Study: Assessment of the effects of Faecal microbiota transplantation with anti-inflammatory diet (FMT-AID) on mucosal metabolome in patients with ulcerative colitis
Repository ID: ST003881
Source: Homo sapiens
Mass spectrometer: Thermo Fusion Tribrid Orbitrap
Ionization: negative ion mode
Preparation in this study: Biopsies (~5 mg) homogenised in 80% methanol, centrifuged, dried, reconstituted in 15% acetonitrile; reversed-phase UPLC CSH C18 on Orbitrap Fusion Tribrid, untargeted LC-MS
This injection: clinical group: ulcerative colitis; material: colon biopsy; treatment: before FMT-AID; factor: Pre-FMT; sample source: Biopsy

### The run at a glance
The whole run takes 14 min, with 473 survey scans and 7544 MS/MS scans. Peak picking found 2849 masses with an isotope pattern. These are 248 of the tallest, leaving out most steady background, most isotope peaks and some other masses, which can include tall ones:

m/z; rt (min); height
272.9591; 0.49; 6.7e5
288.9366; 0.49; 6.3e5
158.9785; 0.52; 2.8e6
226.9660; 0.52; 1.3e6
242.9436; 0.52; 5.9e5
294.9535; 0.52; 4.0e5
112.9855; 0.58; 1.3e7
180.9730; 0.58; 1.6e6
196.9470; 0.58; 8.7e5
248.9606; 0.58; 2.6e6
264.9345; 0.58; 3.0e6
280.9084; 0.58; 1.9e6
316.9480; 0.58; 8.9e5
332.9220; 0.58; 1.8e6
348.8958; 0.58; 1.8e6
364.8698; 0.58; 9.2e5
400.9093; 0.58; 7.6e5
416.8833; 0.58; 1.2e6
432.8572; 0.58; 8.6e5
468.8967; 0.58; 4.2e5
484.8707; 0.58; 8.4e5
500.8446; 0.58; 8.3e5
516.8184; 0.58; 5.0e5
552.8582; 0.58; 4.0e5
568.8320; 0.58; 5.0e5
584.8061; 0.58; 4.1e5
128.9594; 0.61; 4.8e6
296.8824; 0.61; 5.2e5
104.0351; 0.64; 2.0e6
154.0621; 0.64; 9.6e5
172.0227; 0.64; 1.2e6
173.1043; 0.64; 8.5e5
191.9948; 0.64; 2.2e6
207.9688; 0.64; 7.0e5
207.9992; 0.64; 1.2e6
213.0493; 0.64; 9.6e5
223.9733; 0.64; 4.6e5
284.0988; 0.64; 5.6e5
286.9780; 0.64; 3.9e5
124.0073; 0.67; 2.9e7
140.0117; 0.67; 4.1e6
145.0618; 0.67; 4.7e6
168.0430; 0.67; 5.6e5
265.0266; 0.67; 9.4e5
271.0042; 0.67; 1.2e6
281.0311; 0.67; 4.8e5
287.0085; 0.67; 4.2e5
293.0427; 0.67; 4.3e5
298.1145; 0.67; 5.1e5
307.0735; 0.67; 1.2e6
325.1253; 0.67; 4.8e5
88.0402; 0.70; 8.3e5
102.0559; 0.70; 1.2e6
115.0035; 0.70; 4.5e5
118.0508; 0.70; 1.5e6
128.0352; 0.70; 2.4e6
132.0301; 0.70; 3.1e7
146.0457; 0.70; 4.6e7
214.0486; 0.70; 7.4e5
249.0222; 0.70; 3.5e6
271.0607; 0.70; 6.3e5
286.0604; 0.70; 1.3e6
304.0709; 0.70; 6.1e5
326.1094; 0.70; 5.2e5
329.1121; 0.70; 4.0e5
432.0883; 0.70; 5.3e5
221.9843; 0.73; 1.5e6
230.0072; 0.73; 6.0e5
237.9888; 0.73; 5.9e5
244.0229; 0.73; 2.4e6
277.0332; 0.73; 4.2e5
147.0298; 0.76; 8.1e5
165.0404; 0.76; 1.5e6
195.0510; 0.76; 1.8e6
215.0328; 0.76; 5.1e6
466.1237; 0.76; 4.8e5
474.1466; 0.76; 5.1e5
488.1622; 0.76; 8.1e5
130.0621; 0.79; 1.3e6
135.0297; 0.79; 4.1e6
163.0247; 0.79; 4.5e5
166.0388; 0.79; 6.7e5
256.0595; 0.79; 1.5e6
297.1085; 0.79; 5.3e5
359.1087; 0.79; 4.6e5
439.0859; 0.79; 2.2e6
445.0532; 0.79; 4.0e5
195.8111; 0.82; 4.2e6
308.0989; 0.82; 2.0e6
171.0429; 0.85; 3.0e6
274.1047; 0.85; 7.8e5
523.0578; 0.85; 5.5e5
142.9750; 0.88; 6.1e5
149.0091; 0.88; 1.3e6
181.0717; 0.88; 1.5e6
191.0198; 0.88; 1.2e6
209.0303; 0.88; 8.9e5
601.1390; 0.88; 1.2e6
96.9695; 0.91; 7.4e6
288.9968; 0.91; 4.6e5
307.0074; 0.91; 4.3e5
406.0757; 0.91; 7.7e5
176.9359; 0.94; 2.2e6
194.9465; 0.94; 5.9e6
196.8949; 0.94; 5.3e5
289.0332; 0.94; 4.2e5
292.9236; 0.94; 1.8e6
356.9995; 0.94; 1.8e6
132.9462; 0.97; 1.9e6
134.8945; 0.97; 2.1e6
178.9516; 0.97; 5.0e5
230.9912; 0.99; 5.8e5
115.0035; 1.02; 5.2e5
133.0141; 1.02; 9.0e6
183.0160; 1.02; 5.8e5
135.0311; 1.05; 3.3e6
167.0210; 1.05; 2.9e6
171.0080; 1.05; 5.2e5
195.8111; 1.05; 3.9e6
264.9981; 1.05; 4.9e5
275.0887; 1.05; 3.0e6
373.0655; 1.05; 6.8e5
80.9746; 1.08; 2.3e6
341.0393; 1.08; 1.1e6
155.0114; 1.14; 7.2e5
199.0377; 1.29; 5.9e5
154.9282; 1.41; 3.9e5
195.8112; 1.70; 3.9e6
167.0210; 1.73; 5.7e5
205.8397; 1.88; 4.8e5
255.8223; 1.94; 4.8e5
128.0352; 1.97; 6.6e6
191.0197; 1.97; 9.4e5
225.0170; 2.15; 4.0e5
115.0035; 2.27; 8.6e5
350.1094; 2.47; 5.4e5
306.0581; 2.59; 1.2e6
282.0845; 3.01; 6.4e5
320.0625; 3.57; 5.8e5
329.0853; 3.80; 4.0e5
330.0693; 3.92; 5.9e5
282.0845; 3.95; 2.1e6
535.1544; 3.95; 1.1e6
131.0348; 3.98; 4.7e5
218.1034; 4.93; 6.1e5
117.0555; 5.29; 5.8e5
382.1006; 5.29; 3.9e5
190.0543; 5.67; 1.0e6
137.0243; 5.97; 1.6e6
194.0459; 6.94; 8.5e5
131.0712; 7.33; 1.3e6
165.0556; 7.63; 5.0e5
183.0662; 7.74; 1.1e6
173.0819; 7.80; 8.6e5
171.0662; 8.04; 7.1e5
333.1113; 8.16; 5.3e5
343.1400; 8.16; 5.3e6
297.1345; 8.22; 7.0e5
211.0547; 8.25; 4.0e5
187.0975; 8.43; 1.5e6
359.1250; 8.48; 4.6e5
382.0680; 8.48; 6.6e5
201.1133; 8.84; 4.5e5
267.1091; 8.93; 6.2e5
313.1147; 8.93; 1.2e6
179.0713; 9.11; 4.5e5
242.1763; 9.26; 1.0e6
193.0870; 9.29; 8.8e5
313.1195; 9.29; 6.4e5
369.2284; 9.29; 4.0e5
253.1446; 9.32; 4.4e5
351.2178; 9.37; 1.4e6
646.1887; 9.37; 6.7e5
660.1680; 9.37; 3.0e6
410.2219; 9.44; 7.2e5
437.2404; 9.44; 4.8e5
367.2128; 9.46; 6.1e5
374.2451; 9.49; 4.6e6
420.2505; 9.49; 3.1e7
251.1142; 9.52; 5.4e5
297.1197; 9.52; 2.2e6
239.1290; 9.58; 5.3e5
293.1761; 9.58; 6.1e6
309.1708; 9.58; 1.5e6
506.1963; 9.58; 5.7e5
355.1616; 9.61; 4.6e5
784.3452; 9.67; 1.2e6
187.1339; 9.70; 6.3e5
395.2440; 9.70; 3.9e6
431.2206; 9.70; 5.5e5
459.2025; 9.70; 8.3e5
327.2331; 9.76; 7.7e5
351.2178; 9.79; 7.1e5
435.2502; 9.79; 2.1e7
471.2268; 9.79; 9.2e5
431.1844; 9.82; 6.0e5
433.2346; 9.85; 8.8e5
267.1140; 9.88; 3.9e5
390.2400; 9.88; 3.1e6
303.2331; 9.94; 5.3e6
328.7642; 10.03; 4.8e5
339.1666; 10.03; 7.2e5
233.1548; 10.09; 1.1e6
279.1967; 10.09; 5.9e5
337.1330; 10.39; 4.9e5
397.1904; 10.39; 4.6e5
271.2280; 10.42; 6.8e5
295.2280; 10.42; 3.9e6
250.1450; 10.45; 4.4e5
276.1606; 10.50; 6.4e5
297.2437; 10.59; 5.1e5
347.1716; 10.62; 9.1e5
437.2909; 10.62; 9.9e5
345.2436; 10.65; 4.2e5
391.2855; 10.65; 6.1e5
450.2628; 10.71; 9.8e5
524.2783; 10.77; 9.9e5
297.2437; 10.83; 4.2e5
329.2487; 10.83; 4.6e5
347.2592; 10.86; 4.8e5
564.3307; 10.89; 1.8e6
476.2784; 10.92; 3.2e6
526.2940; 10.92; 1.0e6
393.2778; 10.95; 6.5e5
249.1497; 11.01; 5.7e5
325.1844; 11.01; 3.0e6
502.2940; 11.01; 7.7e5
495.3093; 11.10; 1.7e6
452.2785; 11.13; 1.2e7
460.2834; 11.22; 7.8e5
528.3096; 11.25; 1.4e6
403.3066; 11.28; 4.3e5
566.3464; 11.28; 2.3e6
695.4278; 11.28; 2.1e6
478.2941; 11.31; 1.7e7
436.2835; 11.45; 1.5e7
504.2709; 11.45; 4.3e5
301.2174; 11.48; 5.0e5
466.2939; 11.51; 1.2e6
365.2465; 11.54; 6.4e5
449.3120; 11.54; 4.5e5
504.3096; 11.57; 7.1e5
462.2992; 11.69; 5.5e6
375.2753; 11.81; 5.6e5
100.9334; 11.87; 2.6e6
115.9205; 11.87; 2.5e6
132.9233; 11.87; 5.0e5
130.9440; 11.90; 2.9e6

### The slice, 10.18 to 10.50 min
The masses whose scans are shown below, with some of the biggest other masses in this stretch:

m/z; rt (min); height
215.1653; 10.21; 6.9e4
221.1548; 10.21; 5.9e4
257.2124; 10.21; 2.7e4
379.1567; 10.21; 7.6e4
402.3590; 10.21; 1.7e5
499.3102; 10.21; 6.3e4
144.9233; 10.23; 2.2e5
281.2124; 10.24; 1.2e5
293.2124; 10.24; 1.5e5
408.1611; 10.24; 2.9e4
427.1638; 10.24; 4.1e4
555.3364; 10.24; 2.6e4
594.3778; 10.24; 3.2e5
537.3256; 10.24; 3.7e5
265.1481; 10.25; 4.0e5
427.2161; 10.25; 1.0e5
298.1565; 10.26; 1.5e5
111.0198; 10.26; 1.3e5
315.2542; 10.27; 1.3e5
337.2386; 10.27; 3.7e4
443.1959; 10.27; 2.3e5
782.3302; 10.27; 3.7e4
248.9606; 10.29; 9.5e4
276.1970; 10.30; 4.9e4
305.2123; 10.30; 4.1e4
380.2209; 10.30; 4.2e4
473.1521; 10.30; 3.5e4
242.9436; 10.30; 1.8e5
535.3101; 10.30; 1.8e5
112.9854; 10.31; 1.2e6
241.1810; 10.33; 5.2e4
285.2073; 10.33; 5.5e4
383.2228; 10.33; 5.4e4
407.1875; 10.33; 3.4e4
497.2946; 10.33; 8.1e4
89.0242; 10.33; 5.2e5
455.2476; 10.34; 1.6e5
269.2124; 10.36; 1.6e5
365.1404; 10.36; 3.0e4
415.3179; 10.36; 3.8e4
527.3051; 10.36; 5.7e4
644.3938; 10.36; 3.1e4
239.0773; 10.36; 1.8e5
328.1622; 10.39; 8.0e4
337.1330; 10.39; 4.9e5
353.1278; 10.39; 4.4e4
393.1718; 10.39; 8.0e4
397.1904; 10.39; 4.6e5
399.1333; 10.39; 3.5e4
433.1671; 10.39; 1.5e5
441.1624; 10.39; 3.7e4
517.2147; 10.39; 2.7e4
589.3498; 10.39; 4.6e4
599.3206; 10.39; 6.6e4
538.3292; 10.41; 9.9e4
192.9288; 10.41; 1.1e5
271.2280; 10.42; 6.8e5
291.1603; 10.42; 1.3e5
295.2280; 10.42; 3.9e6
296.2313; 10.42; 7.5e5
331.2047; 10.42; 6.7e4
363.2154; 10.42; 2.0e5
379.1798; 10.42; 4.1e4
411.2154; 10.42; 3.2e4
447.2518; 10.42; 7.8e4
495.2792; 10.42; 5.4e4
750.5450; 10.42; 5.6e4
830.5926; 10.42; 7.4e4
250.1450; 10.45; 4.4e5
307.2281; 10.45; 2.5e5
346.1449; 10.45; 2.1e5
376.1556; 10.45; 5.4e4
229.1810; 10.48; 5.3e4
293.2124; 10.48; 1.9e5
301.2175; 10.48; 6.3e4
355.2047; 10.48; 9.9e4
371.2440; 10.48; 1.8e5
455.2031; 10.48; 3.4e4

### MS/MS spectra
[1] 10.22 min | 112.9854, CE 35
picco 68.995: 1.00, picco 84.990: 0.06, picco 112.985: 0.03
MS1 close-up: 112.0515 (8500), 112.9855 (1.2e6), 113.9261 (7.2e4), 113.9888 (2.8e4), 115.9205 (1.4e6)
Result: [M-H]- of C2HF3O2, probably Trifluoroacetic acid, O=C(O)C(F)(F)F. Class: Carboxylic acids and derivatives.
Ranked candidates for C2HF3O2 [M-H]-: 81% Trifluoroacetic acid, O=C(O)C(F)(F)F; 19% not listed
Annotated peaks: 112.985: C2F3O2- precursor; 84.990: CF3O- loss of CO; 68.995: CF3- loss of CO2

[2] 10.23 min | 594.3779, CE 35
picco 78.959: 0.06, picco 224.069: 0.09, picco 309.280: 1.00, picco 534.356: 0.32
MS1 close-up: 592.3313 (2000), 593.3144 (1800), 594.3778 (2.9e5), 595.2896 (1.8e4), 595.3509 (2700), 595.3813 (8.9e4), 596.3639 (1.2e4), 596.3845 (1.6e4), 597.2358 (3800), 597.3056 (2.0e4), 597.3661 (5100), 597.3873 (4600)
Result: Fragments are those of a lysophosphatidylcholine. Mass fits LPC 20:1, C28H56NO7P, as [M+HCOO]-. The chain is known only by its carbons and double bonds.
Annotated peaks: 534.356: C27H53NO7P- loss of C2H4O2; 309.280: C20H37O2-; 224.069: C7H15NO5P-; 78.959: O3P-

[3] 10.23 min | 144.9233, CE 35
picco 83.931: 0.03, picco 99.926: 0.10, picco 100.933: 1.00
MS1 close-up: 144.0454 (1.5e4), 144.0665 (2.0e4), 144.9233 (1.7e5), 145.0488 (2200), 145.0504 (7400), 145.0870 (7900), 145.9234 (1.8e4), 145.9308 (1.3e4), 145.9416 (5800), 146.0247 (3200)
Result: Likely inorganic or metal-containing ion.

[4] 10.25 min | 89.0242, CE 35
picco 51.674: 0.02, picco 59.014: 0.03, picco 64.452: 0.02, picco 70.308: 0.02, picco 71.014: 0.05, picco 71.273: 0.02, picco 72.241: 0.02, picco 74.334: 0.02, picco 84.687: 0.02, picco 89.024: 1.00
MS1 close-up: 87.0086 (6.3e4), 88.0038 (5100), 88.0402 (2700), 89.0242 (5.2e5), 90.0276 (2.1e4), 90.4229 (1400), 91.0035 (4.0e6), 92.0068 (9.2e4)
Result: Tentatively Glyceraldehyde, O=CC(O)CO or a related isomer (C3H6O3, [M-H]-).

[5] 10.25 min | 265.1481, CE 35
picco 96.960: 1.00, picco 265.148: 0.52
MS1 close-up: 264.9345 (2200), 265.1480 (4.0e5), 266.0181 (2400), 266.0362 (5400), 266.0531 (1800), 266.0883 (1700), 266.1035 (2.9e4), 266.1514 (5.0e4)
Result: Likely formula C12H26O4S ([M-H]-, ion C12H25O4S-). Class: Organic sulfuric acids and derivatives.
Ranked candidates for C12H26O4S [M-H]-: 27% Dodecyl sulfate, CCCCCCCCCCCCOS(=O)(=O)O; 7% dodecan-5-yl hydrogen sulfate, CCCCCCCC(CCCC)OS(=O)(=O)O; 6% dodecan-6-yl hydrogen sulfate, CCCCCCC(CCCCC)OS(=O)(=O)O; 5% 7-methylundecyl hydrogen sulfate, CCCCC(C)CCCCCCOS(=O)(=O)O; 4% 2-methylundecyl hydrogen sulfate, CCCCCCCCCC(C)COS(=O)(=O)O; 51% not listed
Annotated peaks: 265.148: C12H25O4S- precursor; 96.960: HO4S-

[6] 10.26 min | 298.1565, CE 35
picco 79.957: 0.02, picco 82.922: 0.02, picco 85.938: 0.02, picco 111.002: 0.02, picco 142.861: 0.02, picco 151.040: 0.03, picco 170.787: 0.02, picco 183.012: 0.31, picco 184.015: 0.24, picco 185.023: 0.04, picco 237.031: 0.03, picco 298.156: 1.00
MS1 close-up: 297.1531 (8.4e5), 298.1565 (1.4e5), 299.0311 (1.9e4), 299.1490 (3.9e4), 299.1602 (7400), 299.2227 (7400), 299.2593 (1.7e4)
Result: Likely formula C16H26O3S ([M-H]-, ion C16H25O3S-). Class: Benzene and substituted derivatives. The selected precursor is its M+1 isotope peak.

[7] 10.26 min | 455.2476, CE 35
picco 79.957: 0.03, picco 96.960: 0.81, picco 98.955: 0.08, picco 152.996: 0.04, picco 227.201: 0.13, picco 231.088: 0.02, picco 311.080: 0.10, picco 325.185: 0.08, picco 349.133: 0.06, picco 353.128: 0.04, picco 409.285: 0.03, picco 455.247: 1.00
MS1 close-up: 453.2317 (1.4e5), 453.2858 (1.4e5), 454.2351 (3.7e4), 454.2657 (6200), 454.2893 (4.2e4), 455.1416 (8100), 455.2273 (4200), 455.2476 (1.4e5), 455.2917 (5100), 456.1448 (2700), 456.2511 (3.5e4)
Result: Likely SLCA - Sulfolithocholic acid, CC(CCC(=O)O)C1CCC2C3CCC4CC(OS(=O)(=O)O)CCC4(C)C3CCC12C or a close isomer (C24H40O6S, [M-H]-). Class: Steroids and steroid derivatives.
Ranked candidates for C24H40O6S [M-H]-: 42% SLCA - Sulfolithocholic acid, CC(CCC(=O)O)C1CCC2C3CCC4CC(OS(=O)(=O)O)CCC4(C)C3CCC12C; 3% CC(CCC(=O)O)C1CCC2C3C(OS(=O)(=O)O)CC4CCCCC4(C)C3CCC12C (in silico); 55% not listed
Annotated peaks: 455.247: C24H39O6S- precursor; 227.201: C14H27O2-; 96.960: HO4S-

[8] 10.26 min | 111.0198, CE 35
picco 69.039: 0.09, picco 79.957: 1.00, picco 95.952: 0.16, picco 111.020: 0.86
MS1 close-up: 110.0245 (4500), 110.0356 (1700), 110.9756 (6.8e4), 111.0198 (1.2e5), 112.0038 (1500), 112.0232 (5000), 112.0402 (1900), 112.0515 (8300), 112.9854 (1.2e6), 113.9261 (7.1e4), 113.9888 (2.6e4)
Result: Likely inorganic or metal-containing ion. A better scan would help confirm this.

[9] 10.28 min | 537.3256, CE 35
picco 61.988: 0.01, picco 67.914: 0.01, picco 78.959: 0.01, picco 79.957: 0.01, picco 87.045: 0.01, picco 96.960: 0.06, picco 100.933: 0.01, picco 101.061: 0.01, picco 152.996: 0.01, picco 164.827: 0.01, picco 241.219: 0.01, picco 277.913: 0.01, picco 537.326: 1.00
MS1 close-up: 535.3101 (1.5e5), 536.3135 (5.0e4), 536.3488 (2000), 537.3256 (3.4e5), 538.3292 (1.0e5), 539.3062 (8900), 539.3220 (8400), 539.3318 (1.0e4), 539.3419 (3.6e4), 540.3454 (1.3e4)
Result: Best ion formula, uncertain: C30H49O6S-. The call may need more than this one scan.
Annotated peaks: 537.326: C30H49O6S- precursor; 101.061: C5H9O2-; 96.960: HO4S-; 87.045: C4H7O2-

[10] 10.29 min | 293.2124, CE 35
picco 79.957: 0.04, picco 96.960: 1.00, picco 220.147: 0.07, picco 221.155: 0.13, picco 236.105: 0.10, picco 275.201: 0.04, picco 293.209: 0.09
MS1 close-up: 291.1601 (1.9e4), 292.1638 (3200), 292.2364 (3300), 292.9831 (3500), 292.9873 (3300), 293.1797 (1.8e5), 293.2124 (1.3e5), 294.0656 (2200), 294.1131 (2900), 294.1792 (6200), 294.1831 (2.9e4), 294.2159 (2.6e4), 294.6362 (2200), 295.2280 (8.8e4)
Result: The ion is C18H29O3-. A better scan would help confirm this. Some main peaks are unassigned, so the spectrum may be mixed. The spectrum may be mixed.

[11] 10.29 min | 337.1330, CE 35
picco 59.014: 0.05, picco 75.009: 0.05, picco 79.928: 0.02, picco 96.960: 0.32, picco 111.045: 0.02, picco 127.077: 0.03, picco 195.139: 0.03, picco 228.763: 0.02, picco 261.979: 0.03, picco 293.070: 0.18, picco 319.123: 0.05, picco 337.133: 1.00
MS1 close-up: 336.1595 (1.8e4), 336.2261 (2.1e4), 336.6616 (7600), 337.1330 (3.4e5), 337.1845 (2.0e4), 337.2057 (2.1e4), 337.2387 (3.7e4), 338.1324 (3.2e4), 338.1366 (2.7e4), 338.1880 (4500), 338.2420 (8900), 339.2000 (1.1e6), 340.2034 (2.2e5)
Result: Precursor loses H2O to 319.123. Formula candidates: C14H25O7S- 0.90. The first would be C14H26O7S as [M-H]-. Under C14H25O7S-: peaks explained: 293.070 C11H17O7S-, 195.139 C12H19O2-, 127.077 C7H11O2-, 111.045 C6H7O2-, 96.960 HO4S-, 75.009 C2H3O3-, 59.014 C2H3O2-.

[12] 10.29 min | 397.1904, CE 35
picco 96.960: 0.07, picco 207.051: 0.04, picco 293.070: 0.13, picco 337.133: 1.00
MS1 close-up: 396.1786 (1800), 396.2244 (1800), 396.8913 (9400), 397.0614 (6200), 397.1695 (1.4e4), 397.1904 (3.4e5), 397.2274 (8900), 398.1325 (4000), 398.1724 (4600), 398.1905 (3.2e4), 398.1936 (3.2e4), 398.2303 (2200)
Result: Formula candidates: C17H33O8S- 0.30.

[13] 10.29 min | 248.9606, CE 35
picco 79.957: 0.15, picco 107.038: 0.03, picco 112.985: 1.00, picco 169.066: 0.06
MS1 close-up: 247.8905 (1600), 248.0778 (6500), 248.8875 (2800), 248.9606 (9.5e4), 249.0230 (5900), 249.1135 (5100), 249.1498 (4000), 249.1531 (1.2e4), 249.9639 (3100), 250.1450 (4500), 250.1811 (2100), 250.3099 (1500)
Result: Likely inorganic or metal-containing ion.

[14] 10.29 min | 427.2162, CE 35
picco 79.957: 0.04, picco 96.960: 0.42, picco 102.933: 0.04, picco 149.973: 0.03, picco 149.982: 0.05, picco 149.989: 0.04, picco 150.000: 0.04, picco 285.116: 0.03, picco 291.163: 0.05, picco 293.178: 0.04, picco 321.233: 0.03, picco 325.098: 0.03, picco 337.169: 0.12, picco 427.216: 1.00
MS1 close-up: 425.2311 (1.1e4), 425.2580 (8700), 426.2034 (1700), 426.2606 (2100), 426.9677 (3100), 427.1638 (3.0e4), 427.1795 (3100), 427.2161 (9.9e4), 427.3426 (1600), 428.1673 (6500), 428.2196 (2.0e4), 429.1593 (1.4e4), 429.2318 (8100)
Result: Best ion formula, uncertain: C22H35O6S-.
Annotated peaks: 427.216: C22H35O6S- precursor; 293.178: C14H29O4S-; 291.163: C14H27O4S-; 285.116: C14H21O4S-; 96.960: HO4S-

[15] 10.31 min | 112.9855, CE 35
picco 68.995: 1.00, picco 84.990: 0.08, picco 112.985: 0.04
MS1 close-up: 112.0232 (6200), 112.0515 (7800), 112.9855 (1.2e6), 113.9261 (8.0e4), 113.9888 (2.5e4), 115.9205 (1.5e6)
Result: Tentatively Trifluoroacetic acid, O=C(O)C(F)(F)F or a related isomer (C2HF3O2, [M-H]-). Class: Carboxylic acids and derivatives.
Ranked candidates for C2HF3O2 [M-H]-: 48% Trifluoroacetic acid, O=C(O)C(F)(F)F; 52% not listed
Annotated peaks: 112.985: C2F3O2- precursor; 84.990: CF3O- loss of CO; 68.995: CF3- loss of CO2

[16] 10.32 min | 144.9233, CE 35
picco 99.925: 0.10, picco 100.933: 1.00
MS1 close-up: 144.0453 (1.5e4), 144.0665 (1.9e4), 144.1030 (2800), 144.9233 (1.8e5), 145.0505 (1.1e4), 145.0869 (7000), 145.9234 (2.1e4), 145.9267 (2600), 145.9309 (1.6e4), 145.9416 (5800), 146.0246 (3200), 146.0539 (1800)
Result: Likely inorganic or metal-containing ion.

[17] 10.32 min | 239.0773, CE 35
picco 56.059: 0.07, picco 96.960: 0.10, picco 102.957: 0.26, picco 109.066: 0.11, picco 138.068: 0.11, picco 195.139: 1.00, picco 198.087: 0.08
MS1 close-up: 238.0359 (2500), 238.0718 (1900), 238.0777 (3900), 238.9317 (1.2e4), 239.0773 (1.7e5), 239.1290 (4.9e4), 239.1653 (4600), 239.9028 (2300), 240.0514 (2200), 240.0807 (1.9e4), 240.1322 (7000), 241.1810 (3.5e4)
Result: The ion is C8H15O8-. Some main peaks are unassigned, so the spectrum may be mixed.

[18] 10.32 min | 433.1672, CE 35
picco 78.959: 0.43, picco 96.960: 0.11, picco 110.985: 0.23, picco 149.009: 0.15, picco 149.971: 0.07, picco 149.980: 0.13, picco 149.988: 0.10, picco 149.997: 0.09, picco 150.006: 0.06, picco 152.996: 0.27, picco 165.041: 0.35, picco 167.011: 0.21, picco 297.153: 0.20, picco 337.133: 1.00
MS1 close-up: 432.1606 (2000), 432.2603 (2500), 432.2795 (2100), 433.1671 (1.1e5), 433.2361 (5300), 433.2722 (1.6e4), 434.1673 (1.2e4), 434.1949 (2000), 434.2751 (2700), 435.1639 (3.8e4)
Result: Formula candidates: C17H34ClO8S- 0.10.

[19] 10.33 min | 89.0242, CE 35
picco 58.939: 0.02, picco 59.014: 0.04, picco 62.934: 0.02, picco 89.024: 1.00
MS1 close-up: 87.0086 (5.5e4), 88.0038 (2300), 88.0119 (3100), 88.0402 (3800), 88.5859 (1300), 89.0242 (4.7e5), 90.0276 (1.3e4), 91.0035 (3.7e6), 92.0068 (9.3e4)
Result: Best ion formula, uncertain: C3H5O3-.

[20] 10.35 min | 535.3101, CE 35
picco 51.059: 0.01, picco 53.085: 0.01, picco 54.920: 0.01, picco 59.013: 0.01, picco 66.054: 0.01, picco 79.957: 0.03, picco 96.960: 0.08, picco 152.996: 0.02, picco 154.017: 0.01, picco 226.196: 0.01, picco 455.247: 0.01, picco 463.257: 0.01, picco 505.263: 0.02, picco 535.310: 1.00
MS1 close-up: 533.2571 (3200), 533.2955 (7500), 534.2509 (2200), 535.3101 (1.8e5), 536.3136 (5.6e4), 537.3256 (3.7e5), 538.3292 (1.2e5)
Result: Formula candidates: C30H47O6S- 0.34.

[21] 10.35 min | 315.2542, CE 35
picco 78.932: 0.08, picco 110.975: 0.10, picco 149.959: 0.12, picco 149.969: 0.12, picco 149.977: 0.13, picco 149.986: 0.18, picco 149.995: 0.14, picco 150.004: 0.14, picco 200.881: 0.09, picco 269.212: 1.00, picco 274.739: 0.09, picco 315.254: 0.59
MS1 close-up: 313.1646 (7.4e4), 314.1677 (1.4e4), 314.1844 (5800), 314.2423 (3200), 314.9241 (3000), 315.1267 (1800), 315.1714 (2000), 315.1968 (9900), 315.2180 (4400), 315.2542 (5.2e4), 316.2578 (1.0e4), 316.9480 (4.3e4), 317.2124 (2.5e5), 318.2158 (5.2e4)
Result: Best ion formula, uncertain: C18H35O4-. A better scan would help confirm this.
Annotated peaks: 315.254: C18H35O4- precursor; 269.212: C16H29O3- loss of C2H6O

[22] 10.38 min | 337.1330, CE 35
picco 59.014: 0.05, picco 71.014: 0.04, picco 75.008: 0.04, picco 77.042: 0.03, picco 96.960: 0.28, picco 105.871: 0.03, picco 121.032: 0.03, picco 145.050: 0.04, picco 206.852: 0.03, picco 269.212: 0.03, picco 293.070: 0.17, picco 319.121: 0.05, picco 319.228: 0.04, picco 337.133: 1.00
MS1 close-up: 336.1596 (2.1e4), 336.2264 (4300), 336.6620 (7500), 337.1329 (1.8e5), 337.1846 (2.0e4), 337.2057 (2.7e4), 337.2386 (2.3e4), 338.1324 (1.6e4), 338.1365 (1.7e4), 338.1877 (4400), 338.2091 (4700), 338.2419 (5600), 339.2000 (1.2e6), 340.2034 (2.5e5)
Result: Precursor loses H2O to 319.121. Formula candidates: C14H25O7S- 0.77. The first would be C14H26O7S as [M-H]-. Under C14H25O7S-: assigned product ions: 319.121 C14H23O6S-, 293.070 C11H17O7S-, 145.050 C6H9O4-, 121.032 C4H9O2S-, 96.960 HO4S-, 75.008 C2H3O3-, 71.014 C3H3O2-, 59.014 C2H3O2-.

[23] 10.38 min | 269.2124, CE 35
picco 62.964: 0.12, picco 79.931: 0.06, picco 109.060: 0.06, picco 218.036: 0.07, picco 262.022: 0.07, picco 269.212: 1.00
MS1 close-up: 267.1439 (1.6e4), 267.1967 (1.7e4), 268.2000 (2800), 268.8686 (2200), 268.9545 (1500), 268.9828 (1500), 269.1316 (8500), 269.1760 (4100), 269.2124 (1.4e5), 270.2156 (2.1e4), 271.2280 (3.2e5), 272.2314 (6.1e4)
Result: Best ion formula, uncertain: C16H29O3-. A better scan would help confirm this.

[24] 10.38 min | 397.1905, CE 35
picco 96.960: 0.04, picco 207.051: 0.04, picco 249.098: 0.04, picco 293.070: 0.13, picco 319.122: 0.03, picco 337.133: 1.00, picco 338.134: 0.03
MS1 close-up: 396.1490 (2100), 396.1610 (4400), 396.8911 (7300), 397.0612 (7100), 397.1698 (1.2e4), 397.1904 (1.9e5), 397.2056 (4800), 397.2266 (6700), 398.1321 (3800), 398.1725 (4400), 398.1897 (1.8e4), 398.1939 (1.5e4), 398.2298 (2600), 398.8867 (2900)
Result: Formula candidates: C17H33O8S- 0.37.

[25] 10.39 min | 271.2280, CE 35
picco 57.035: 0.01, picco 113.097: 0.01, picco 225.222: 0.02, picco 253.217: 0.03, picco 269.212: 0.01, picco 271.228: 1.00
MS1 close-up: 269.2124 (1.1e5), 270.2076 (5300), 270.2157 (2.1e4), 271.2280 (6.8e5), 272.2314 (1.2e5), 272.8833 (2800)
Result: The ion is C16H31O3-. Class: Fatty Acyls.
Annotated peaks: 271.228: C16H31O3- precursor; 253.217: C16H29O2- loss of H2O; 225.222: C15H29O- loss of CH2O2; 113.097: C7H13O-; 57.035: C3H5O-

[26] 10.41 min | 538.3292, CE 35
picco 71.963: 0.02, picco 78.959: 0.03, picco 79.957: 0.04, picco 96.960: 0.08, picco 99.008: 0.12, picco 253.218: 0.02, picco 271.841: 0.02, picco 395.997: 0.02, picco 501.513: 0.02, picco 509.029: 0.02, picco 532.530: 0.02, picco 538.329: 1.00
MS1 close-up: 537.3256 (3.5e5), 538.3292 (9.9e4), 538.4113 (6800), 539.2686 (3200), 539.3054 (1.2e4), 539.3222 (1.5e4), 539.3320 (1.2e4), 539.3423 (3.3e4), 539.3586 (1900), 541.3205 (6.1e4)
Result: Likely formula C30H50O6S ([M-H]-, ion C30H49O6S-). The selected precursor is its M+1 isotope peak.

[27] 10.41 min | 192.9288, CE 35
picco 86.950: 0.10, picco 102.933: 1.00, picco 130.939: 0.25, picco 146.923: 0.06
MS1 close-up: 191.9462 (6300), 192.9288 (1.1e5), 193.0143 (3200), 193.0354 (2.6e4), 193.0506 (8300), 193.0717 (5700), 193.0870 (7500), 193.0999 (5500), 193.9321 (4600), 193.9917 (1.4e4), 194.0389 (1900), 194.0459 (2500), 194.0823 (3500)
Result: Likely inorganic or metal-containing ion.

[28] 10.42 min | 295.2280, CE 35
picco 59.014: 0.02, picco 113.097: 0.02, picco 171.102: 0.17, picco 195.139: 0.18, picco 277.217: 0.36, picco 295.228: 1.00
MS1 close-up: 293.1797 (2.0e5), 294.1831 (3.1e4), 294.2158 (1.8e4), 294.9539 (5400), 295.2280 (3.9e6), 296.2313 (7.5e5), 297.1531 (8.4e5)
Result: The ion is C18H31O3-. Class: Fatty Acyls.
Annotated peaks: 295.228: C18H31O3- precursor; 277.217: C18H29O2- loss of H2O; 195.139: C12H19O2-; 171.102: C9H15O3-; 113.097: C7H13O-; 59.014: C2H3O2-

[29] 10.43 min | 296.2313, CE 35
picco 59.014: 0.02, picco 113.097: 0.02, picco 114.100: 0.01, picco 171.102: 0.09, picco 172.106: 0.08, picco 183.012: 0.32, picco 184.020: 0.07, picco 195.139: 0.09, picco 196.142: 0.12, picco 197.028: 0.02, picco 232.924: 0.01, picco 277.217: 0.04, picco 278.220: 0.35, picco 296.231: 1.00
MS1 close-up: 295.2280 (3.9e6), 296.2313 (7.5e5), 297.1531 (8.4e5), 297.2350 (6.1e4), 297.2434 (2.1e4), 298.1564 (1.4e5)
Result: The ion is C18H31O3-. The selected precursor is its M+1 isotope peak.

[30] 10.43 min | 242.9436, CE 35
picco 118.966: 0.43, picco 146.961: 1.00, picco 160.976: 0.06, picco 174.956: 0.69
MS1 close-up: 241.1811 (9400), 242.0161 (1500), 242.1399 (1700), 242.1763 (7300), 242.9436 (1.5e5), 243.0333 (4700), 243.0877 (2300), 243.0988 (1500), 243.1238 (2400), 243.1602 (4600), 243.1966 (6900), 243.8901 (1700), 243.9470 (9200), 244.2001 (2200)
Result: Likely inorganic or metal-containing ion.

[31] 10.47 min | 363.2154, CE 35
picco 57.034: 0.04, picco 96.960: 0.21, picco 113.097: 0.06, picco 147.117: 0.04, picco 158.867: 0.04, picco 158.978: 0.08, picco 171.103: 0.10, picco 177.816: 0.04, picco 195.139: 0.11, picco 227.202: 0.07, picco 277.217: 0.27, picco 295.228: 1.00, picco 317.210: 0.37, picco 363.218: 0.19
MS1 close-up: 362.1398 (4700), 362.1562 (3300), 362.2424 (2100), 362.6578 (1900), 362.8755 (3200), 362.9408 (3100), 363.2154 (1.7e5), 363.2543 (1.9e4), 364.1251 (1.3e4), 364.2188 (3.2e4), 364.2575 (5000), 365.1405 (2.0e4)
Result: Elutes with scan 28, and together they fit one molecule, C18H32O3, as [M-H]- there and [M-H+HCOONa]- here. That would make the ion C19H32NaO5-.
Annotated peaks: 363.218: C19H32NaO5- precursor; 317.210: C18H30NaO3- loss of CH2O2; 295.228: C18H31O3- loss of CHNaO2; 277.217: C18H29O2- loss of CH3NaO3; 195.139: C12H19O2-; 171.103: C9H15O3-; 147.117: C11H15-; 113.097: C7H13O-

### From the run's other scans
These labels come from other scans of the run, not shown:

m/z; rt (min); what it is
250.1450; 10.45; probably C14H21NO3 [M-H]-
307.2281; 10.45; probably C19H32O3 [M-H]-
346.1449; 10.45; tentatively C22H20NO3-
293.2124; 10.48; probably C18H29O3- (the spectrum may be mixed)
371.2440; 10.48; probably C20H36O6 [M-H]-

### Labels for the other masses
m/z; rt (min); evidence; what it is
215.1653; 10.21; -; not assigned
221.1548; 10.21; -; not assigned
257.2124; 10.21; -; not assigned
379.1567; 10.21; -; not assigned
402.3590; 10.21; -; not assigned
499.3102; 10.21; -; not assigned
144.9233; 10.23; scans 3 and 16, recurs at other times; probably an inorganic or metal-containing ion (perhaps background, or a peak's tail)
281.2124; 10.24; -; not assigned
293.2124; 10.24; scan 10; probably C18H29O3- (the spectrum may be mixed)
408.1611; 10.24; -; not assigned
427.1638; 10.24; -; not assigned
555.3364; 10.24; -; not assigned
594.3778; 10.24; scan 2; LPC 20:1, C28H56NO7P [M+HCOO]-
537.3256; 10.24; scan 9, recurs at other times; tentatively C30H49O6S- (perhaps background, or a peak's tail)
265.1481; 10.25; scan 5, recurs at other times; probably C12H26O4S [M-H]- (perhaps background, or a peak's tail)
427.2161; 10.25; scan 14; tentatively C22H35O6S-
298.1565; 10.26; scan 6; perhaps an isotope peak of C16H25O3S-
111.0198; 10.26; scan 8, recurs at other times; probably an inorganic or metal-containing ion (perhaps background, or a peak's tail)
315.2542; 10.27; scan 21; tentatively C18H35O4-
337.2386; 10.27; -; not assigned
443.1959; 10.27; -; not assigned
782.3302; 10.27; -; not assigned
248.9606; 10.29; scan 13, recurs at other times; probably an inorganic or metal-containing ion (perhaps background, or a peak's tail)
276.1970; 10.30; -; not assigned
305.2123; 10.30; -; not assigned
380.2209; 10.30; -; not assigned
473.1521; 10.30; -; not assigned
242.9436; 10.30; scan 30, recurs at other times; probably an inorganic or metal-containing ion (perhaps background, or a peak's tail)
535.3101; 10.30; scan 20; not assigned
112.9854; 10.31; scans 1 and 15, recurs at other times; likely Trifluoroacetic acid, C2HF3O2 [M-H]-, usually a lab contaminant (perhaps background, or a peak's tail)
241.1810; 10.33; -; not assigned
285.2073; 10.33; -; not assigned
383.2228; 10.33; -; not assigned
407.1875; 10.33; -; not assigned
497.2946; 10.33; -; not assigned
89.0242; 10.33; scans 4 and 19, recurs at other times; tentatively Glyceraldehyde or an isomer, C3H6O3 [M-H]- (perhaps background, or a peak's tail)
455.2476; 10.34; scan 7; likely SLCA - Sulfolithocholic acid or an isomer, C24H40O6S [M-H]-
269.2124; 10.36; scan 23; tentatively C16H29O3-
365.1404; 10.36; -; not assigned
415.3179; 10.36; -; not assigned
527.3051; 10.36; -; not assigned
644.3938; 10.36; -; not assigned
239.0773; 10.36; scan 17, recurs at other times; probably C8H15O8- (the spectrum may be mixed) (perhaps background, or a peak's tail)
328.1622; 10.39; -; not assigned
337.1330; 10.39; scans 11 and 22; not assigned
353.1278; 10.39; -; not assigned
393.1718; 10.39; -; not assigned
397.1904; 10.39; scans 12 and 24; not assigned
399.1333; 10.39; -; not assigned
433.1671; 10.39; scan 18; not assigned
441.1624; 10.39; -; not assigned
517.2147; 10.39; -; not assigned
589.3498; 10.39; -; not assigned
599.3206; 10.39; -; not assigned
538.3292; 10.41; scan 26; perhaps an isotope peak of C30H49O6S-
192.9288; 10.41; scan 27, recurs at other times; probably an inorganic or metal-containing ion (perhaps background, or a peak's tail)
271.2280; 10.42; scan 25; C16H31O3-
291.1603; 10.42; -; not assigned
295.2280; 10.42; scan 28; C18H31O3-, which with 331.2047 and 363.2154 fits [M-H]- of C18H32O3
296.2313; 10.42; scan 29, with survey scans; probably an isotope peak of 295.2280
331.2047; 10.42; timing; probably [M+Cl]- of the molecule that gives 295.2280 (C18H32O3)
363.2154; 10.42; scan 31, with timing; probably [M-H+HCOONa]- of the molecule that gives 295.2280 (C18H32O3)
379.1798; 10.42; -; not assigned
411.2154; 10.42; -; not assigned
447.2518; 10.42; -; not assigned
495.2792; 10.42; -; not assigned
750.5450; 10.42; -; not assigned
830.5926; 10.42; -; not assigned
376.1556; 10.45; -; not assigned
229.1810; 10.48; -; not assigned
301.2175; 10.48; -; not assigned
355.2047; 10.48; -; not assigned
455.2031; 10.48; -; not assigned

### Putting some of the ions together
- At 10.42 min, 3 masses probably come from one molecule, C18H32O3: 295.2280 [M-H]-, 331.2047 [M+Cl]- and 363.2154 [M-H+HCOONa]-.